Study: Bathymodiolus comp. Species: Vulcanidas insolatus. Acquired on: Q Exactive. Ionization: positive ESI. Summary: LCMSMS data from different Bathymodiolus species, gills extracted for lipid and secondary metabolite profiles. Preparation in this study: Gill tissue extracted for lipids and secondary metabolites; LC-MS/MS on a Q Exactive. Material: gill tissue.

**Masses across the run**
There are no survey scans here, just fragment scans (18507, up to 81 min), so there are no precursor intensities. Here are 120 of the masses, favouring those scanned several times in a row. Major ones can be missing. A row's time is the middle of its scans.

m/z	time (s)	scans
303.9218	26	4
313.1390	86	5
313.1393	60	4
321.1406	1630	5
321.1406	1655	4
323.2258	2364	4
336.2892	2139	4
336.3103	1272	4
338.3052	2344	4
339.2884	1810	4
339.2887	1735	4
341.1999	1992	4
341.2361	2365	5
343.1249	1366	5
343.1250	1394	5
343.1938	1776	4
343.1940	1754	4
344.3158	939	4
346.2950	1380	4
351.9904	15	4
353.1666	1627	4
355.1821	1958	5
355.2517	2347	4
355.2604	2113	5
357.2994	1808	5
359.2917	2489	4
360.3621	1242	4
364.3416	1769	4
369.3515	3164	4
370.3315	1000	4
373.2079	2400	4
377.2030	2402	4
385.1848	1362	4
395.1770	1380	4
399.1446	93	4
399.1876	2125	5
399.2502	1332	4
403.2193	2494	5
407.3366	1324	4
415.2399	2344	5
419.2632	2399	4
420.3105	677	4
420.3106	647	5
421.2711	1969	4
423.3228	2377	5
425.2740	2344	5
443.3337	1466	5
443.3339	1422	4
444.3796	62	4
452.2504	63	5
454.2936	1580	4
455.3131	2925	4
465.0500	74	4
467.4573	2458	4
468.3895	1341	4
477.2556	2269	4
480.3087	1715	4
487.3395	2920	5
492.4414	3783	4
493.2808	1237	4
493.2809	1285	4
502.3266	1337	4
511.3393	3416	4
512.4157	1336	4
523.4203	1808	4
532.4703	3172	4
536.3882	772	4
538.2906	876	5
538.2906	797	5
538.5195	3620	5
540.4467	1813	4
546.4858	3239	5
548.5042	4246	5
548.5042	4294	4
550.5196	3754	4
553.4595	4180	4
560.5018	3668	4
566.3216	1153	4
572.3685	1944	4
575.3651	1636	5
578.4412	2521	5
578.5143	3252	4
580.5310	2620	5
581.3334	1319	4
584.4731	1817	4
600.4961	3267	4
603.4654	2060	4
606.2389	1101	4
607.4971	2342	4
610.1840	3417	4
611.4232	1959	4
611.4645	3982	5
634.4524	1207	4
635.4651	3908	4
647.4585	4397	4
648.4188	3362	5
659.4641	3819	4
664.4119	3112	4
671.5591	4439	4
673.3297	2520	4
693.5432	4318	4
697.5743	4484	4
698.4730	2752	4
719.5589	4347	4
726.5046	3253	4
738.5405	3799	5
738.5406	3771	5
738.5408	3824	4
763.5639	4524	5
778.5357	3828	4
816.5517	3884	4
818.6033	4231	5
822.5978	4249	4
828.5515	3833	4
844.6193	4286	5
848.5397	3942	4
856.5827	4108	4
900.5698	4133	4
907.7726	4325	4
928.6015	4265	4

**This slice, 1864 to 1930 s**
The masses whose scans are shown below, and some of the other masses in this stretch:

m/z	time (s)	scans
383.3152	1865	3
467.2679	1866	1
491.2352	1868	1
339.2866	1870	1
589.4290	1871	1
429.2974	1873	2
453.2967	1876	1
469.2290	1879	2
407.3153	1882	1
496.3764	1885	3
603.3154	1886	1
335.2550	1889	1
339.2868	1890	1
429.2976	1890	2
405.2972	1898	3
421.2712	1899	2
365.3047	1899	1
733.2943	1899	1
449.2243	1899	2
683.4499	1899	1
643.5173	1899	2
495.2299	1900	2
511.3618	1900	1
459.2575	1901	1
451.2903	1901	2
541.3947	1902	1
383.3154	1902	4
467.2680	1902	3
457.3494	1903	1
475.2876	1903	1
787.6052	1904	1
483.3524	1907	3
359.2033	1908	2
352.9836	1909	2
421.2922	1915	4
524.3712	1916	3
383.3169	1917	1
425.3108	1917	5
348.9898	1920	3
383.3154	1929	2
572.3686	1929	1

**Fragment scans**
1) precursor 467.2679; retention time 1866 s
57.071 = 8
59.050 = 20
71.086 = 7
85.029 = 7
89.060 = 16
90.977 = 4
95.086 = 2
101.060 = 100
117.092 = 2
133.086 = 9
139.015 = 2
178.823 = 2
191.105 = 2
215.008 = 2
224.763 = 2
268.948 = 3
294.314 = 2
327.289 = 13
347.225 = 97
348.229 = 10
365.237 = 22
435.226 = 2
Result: Low-mass fragments fit 101.060 C5H9O2+, 89.060 C4H9O2+, 85.029 C4H5O2+, 71.086 C5H11+, 59.050 C3H7O+. Often a marker: 89.060 (polyethylene glycol unit); isomers are possible.

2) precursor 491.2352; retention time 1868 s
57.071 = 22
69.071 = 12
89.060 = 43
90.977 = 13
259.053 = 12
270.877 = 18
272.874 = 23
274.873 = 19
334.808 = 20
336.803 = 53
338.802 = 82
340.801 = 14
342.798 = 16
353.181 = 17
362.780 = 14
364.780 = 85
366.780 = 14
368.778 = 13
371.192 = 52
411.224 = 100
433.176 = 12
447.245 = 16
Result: Low-mass fragments fit 89.060 C4H9O2+, 69.071 C5H9+, 57.071 C4H9+. Often a marker: 89.060 (polyethylene glycol unit); isomers are possible.

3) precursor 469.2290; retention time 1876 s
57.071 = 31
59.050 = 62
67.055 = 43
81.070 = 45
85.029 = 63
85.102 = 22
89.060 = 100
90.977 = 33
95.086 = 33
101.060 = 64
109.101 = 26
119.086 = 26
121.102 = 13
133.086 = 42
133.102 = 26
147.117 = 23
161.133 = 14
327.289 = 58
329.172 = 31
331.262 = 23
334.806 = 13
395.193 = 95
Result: Tentative formulas, best first: C20H37O12+ 0.12. Low-mass fragments fit 161.133 C12H17+, 133.102 C10H13+, 133.086 C6H13O3+, 121.102 C9H13+, 119.086 C9H11+, 109.101 C8H13+, 101.060 C5H9O2+, 95.086 C7H11+, 89.060 C4H9O2+, 85.102 C6H13+, 85.029 C4H5O2+, 81.070 C6H9+, 67.055 C5H7+. Often a marker: 133.086 (polyethylene glycol unit), 89.060 (polyethylene glycol unit); isomers are possible.

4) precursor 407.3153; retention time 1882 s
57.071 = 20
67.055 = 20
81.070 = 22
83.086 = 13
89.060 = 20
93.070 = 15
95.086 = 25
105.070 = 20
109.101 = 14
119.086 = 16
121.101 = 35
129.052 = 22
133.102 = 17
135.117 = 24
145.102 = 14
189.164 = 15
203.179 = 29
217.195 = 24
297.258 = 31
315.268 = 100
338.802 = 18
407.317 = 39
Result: C25H43O4+; most likely C25H42O4 as [M+H]+. No structure assigned.
Fragment ions: 57.071: C4H9+; 67.055: C5H7+; 81.070: C6H9+; 83.086: C6H11+; 93.070: C7H9+; 95.086: C7H11+; 105.070: C8H9+; 109.101: C8H13+; 119.086: C9H11+; 121.101: C9H13+; 133.102: C10H13+; 135.117: C10H15+; 145.102: C11H13+; 189.164: C14H21+; 203.179: C15H23+; 217.195: C16H25+ loss of C9H18O4; 297.258: C22H33+; 315.268: C22H35O+ loss of C3H8O3; 407.317: C25H43O4+ (precursor)

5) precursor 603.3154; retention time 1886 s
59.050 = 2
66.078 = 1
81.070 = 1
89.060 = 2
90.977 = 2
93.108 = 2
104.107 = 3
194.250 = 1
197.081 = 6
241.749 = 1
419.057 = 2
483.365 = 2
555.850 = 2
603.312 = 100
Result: Low-mass fragments fit 104.107 C5H14NO+, 89.060 C4H9O2+, 81.070 C6H9+, 59.050 C3H7O+. Often a marker: 104.107 (choline), 89.060 (polyethylene glycol unit); isomers are possible.

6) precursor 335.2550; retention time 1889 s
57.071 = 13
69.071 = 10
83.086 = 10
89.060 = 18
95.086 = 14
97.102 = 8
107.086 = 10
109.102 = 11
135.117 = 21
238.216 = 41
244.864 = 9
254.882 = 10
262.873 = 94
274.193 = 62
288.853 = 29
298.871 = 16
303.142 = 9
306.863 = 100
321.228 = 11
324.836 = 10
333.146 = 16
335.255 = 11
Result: Low-mass fragments fit 135.117 C10H15+, 109.102 C8H13+, 107.086 C8H11+, 97.102 C7H13+, 95.086 C7H11+, 89.060 C4H9O2+, 83.086 C6H11+, 69.071 C5H9+. Often a marker: 89.060 (polyethylene glycol unit); isomers are possible.

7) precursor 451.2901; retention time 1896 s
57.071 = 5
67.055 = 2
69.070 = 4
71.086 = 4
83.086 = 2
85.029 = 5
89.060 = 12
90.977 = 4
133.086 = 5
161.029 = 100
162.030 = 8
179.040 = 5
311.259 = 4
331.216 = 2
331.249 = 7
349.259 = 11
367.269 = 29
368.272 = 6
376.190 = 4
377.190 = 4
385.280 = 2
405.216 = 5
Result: Low-mass fragments fit 89.060 C4H9O2+, 85.029 C4H5O2+, 57.071 C4H9+.

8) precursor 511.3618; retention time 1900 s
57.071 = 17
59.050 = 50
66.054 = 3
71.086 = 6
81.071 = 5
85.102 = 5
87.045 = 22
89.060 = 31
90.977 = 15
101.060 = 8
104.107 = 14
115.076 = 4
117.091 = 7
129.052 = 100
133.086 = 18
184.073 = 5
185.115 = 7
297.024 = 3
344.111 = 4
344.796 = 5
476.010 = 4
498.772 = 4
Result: Low-mass fragments fit 133.086 C6H13O3+, 117.091 C6H13O2+, 104.107 C5H14NO+, 101.060 C5H9O2+, 89.060 C4H9O2+, 87.045 C4H7O2+, 71.086 C5H11+, 59.050 C3H7O+, 57.071 C4H9+. Often a marker: 133.086 (polyethylene glycol unit), 89.060 (polyethylene glycol unit); isomers are possible.

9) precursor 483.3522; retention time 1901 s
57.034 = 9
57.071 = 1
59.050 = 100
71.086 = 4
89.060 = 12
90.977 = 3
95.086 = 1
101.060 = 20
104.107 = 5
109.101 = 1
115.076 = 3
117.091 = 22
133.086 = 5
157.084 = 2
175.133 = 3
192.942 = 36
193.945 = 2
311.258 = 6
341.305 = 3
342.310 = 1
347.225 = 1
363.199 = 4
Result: [M+H]+ of C24H50O9; probably PPG (8), CC(O)COC(C)COC(C)COC(C)COC(C)COC(C)COC(C)COC(C)CO or a near isomer. Likely class: Organooxygen compounds.
Candidates for C24H50O9 [M+H]+, with the chance of each: PPG (8), CC(O)COC(C)COC(C)COC(C)COC(C)COC(C)COC(C)COC(C)CO: 21%; CC(O)COC(C)COC(C)COC(C)COCC(C)OCC(C)OCC(C)OCC(C)O: 13%; other: 66%
Fragment ions: 57.034: C3H5O+; 59.050: C3H7O+; 89.060: C4H9O2+; 101.060: C5H9O2+; 117.091: C6H13O2+; 133.086: C6H13O3+

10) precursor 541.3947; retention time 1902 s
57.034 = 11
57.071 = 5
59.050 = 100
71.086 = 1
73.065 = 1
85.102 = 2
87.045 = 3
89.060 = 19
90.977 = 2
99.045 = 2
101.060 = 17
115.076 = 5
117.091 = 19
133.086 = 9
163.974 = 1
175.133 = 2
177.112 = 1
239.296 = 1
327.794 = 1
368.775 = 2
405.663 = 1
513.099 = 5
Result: [M+H]+ of C27H56O10; probably PPG (9), CC(O)COC(C)COC(C)COC(C)COC(C)COC(C)COC(C)COC(C)COC(C)CO or a near isomer. Likely class: Organooxygen compounds.
Candidates for C27H56O10 [M+H]+, with the chance of each: PPG (9), CC(O)COC(C)COC(C)COC(C)COC(C)COC(C)COC(C)COC(C)COC(C)CO: 50%; other: 50%
Fragment ions: 57.034: C3H5O+; 57.071: C4H9+; 59.050: C3H7O+; 89.060: C4H9O2+; 101.060: C5H9O2+; 115.076: C6H11O2+; 117.091: C6H13O2+; 133.086: C6H13O3+

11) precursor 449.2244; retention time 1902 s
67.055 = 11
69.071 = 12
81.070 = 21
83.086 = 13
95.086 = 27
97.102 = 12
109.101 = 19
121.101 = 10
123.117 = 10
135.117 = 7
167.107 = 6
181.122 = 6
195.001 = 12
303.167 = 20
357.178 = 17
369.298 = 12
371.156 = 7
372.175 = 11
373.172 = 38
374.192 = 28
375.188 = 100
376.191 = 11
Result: Tentative formulas, best first: C18H33N4O9+ 0.21. Losses from the precursor: C6H10O4 to 303.167. Low-mass fragments fit 135.117 C10H15+, 123.117 C9H15+, 121.101 C9H13+, 109.101 C8H13+, 97.102 C7H13+, 95.086 C7H11+, 83.086 C6H11+, 81.070 C6H9+, 69.071 C5H9+, 67.055 C5H7+.

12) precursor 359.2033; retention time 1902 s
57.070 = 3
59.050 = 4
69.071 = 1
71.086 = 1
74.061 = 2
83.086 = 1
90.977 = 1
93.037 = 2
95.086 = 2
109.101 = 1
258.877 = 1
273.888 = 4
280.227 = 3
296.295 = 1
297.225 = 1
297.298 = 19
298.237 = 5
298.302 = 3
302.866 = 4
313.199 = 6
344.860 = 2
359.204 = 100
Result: Losses from the precursor: CH2O2 to 313.199. Low-mass fragments fit 109.101 C8H13+, 95.086 C7H11+, 83.086 C6H11+, 74.061 C3H8NO+, 71.086 C5H11+, 69.071 C5H9+, 59.050 C3H7O+, 57.070 C4H9+.

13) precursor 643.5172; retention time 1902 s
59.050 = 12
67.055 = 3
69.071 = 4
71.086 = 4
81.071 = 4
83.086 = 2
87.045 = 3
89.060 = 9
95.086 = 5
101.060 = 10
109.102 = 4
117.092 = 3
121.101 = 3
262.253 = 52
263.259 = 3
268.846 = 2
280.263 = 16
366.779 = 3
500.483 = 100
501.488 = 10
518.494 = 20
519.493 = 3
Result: Tentatively CCCCCCCCCC=CCCC=CC(O)C(COP(=O)(O)CCN)NC(=O)CCCCCCCCCCCCCCC or a related isomer (C36H71N2O5P, [M+H]+). Likely class: Sphingolipids.
Candidates for C36H71N2O5P [M+H]+, with the chance of each: CCCCCCCCCC=CCCC=CC(O)C(COP(=O)(O)CCN)NC(=O)CCCCCCCCCCCCCCC: 37%; other: 63%
Fragment ions: 59.050: C3H7O+; 69.071: C5H9+; 95.086: C7H11+; 101.060: C5H9O2+; 262.253: C18H32N+; 500.483: C34H62NO+; 518.494: C34H64NO2+ loss of C2H8NO3P

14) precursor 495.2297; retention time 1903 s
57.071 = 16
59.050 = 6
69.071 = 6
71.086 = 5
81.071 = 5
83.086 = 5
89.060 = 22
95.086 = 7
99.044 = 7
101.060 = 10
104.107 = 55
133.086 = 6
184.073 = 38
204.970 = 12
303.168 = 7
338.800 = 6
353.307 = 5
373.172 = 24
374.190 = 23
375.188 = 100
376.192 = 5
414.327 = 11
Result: Low-mass fragments fit 133.086 C6H13O3+, 104.107 C5H14NO+, 101.060 C5H9O2+, 99.044 C5H7O2+, 95.086 C7H11+, 89.060 C4H9O2+, 83.086 C6H11+, 69.071 C5H9+, 59.050 C3H7O+, 57.071 C4H9+. Often a marker: 104.107 (choline), 89.060 (polyethylene glycol unit); isomers are possible.

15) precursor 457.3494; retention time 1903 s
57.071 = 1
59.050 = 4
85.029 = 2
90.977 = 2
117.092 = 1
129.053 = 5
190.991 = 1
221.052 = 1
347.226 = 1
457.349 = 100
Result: C24H50NaO6+; most likely C24H50O6 as [M+Na]+. No structure assigned. This scan alone may not settle the call.
Fragment ions: 57.071: C4H9+; 59.050: C3H7O+; 85.029: C4H5O2+; 117.092: C6H13O2+; 129.053: C4H10NaO3+; 457.349: C24H50NaO6+ (precursor)

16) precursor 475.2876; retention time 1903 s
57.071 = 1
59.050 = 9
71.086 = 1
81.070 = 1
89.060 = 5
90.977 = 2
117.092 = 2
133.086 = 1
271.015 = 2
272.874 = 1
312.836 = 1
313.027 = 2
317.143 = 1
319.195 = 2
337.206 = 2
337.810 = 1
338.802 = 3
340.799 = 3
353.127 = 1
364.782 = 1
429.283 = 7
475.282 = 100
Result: Losses from the precursor: CH2O2 to 429.283. Low-mass fragments fit 133.086 C6H13O3+, 117.092 C6H13O2+, 89.060 C4H9O2+, 81.070 C6H9+, 71.086 C5H11+, 57.071 C4H9+. Often a marker: 133.086 (polyethylene glycol unit), 89.060 (polyethylene glycol unit); isomers are possible.

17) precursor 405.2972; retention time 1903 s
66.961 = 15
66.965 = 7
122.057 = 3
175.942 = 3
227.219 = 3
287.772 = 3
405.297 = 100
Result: Composition C23H42NaO4+; not identified further. This ion alone may not settle the call.

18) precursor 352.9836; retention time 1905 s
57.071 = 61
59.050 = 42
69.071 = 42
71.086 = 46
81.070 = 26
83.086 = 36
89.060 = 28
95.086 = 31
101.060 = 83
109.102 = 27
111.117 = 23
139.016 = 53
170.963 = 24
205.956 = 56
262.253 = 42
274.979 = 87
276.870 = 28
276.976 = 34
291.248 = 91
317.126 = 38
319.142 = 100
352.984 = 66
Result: Low-mass fragments fit 111.117 C8H15+, 109.102 C8H13+, 101.060 C5H9O2+, 95.086 C7H11+, 89.060 C4H9O2+, 83.086 C6H11+, 81.070 C6H9+, 71.086 C5H11+, 69.071 C5H9+, 57.071 C4H9+. Often a marker: 89.060 (polyethylene glycol unit); isomers are possible.

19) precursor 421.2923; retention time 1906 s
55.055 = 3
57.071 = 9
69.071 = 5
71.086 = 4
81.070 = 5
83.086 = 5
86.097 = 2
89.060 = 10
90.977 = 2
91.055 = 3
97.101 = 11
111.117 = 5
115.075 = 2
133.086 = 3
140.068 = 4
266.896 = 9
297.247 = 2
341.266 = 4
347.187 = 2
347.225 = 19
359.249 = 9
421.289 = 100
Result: Low-mass fragments fit 115.075 C6H11O2+, 111.117 C8H15+, 97.101 C7H13+, 91.055 C7H7+, 89.060 C4H9O2+, 86.097 C5H12N+, 83.086 C6H11+, 81.070 C6H9+, 71.086 C5H11+, 69.071 C5H9+, 57.071 C4H9+. Often a marker: 91.055 (benzyl or tropylium), 89.060 (polyethylene glycol unit); isomers are possible.

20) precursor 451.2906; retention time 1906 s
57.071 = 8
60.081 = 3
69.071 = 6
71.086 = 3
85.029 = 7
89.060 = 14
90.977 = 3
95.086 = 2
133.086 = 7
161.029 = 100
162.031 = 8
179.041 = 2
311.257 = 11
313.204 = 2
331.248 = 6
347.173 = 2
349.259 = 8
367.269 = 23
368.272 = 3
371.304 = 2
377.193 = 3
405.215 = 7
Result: Low-mass fragments fit 133.086 C6H13O3+, 89.060 C4H9O2+, 85.029 C4H5O2+, 69.071 C5H9+, 57.071 C4H9+.

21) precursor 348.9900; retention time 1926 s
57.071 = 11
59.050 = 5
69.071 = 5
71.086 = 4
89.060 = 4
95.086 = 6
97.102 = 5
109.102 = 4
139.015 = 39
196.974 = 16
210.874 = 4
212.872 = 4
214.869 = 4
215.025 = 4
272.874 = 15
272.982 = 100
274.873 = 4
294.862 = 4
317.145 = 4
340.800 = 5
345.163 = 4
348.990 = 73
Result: [M+Na]+ of C9H18Cl3O4P; probably Tris(1-chloro-2-propyl)phosphate, CC(CCl)OP(=O)(OC(C)CCl)OC(C)CCl or a near isomer. Likely class: Organic phosphoric acids and derivatives.
Candidates for C9H18Cl3O4P [M+Na]+, with the chance of each: Tris(1-chloro-2-propyl)phosphate, CC(CCl)OP(=O)(OC(C)CCl)OC(C)CCl: 46%; Tris(3-chloropropyl) phosphate, O=P(OCCCCl)(OCCCCl)OCCCCl: 9%; Tris(2-chloropropyl) phosphate, CC(Cl)COP(=O)(OCC(C)Cl)OCC(C)Cl: 6%; bis(1-chloropropan-2-yl) 2-chloropropyl phosphate, CC(Cl)COP(=O)(OC(C)CCl)OC(C)CCl: 5%; other: 34%
Fragment ions: 57.071: C4H9+; 59.050: C3H7O+; 69.071: C5H9+; 71.086: C5H11+; 95.086: C7H11+; 97.102: C7H13+; 348.990: C9H18Cl3NaO4P+ (precursor)

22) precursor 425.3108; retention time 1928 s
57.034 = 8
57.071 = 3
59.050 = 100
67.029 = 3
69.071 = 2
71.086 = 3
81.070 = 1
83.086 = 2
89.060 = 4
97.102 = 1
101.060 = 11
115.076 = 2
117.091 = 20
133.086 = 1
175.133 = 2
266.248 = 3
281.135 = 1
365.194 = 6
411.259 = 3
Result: Likely PPG (7), CC(O)COC(C)COC(C)COC(C)COC(C)COC(C)COC(C)CO (C21H44O8, [M+H]+).
Candidates for C21H44O8 [M+H]+, with the chance of each: PPG (7), CC(O)COC(C)COC(C)COC(C)COC(C)COC(C)COC(C)CO: 71%; other: 29%
Fragment ions: 57.034: C3H5O+; 59.050: C3H7O+; 101.060: C5H9O2+; 117.091: C6H13O2+

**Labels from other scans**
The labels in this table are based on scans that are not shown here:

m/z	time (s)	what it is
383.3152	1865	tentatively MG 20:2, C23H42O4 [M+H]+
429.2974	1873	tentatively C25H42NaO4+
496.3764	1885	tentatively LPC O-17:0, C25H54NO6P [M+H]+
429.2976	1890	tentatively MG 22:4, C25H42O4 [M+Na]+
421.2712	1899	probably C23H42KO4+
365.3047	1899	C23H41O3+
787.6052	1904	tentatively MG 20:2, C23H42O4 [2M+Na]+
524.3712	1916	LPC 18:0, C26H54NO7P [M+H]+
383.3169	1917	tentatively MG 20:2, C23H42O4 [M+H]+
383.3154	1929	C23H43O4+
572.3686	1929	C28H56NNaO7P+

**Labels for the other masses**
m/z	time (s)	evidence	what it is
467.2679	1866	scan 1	unknown
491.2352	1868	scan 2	unknown
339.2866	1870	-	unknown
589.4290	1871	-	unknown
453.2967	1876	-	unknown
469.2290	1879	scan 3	unknown
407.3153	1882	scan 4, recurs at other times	probably C25H42O4 [M+H]+ (perhaps background, or a peak's tail)
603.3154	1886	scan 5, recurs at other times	unknown (perhaps background, or a peak's tail)
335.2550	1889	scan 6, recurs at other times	unknown (perhaps background, or a peak's tail)
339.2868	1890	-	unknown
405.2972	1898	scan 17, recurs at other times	probably C23H42NaO4+ (perhaps background, or a peak's tail)
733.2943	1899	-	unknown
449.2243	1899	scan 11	unknown
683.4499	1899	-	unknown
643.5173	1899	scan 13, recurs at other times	tentatively CCCCCCCCCC=CCCC=CC(O)C(COP(=O)(O)CCN)NC(=O)CCCCCCCCCCCCCCC or an isomer, C36H71N2O5P [M+H]+ (perhaps background, or a peak's tail)
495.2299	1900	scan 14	unknown
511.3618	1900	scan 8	unknown
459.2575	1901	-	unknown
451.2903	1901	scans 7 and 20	unknown
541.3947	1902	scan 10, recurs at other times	likely PPG (9) or an isomer, C27H56O10 [M+H]+, usually a lab contaminant (perhaps background, or a peak's tail)
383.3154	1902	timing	probably [M+H]+ of the molecule that gives 787.6052 (tentatively MG 20:2)
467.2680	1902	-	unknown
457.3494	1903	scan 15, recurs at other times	probably C24H50O6 [M+Na]+ (perhaps background, or a peak's tail)
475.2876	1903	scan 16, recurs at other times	unknown (perhaps background, or a peak's tail)
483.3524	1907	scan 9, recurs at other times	likely PPG (8) or an isomer, C24H50O9 [M+H]+, usually a lab contaminant (perhaps background, or a peak's tail)
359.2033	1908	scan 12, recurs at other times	unknown (perhaps background, or a peak's tail)
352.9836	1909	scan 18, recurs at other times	unknown (perhaps background, or a peak's tail)
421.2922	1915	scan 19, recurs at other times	unknown (perhaps background, or a peak's tail)
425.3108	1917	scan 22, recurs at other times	likely PPG (7), C21H44O8 [M+H]+, usually a lab contaminant (perhaps background, or a peak's tail)
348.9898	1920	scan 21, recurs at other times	likely Tris(1-chloro-2-propyl)phosphate or an isomer, C9H18Cl3O4P [M+Na]+, usually a lab contaminant (perhaps background, or a peak's tail)

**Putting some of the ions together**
- At 1904 s, 2 masses probably come from one molecule, tentatively MG 20:2 (C23H42O4): 787.6052 [2M+Na]+ and 383.3154 [M+H]+.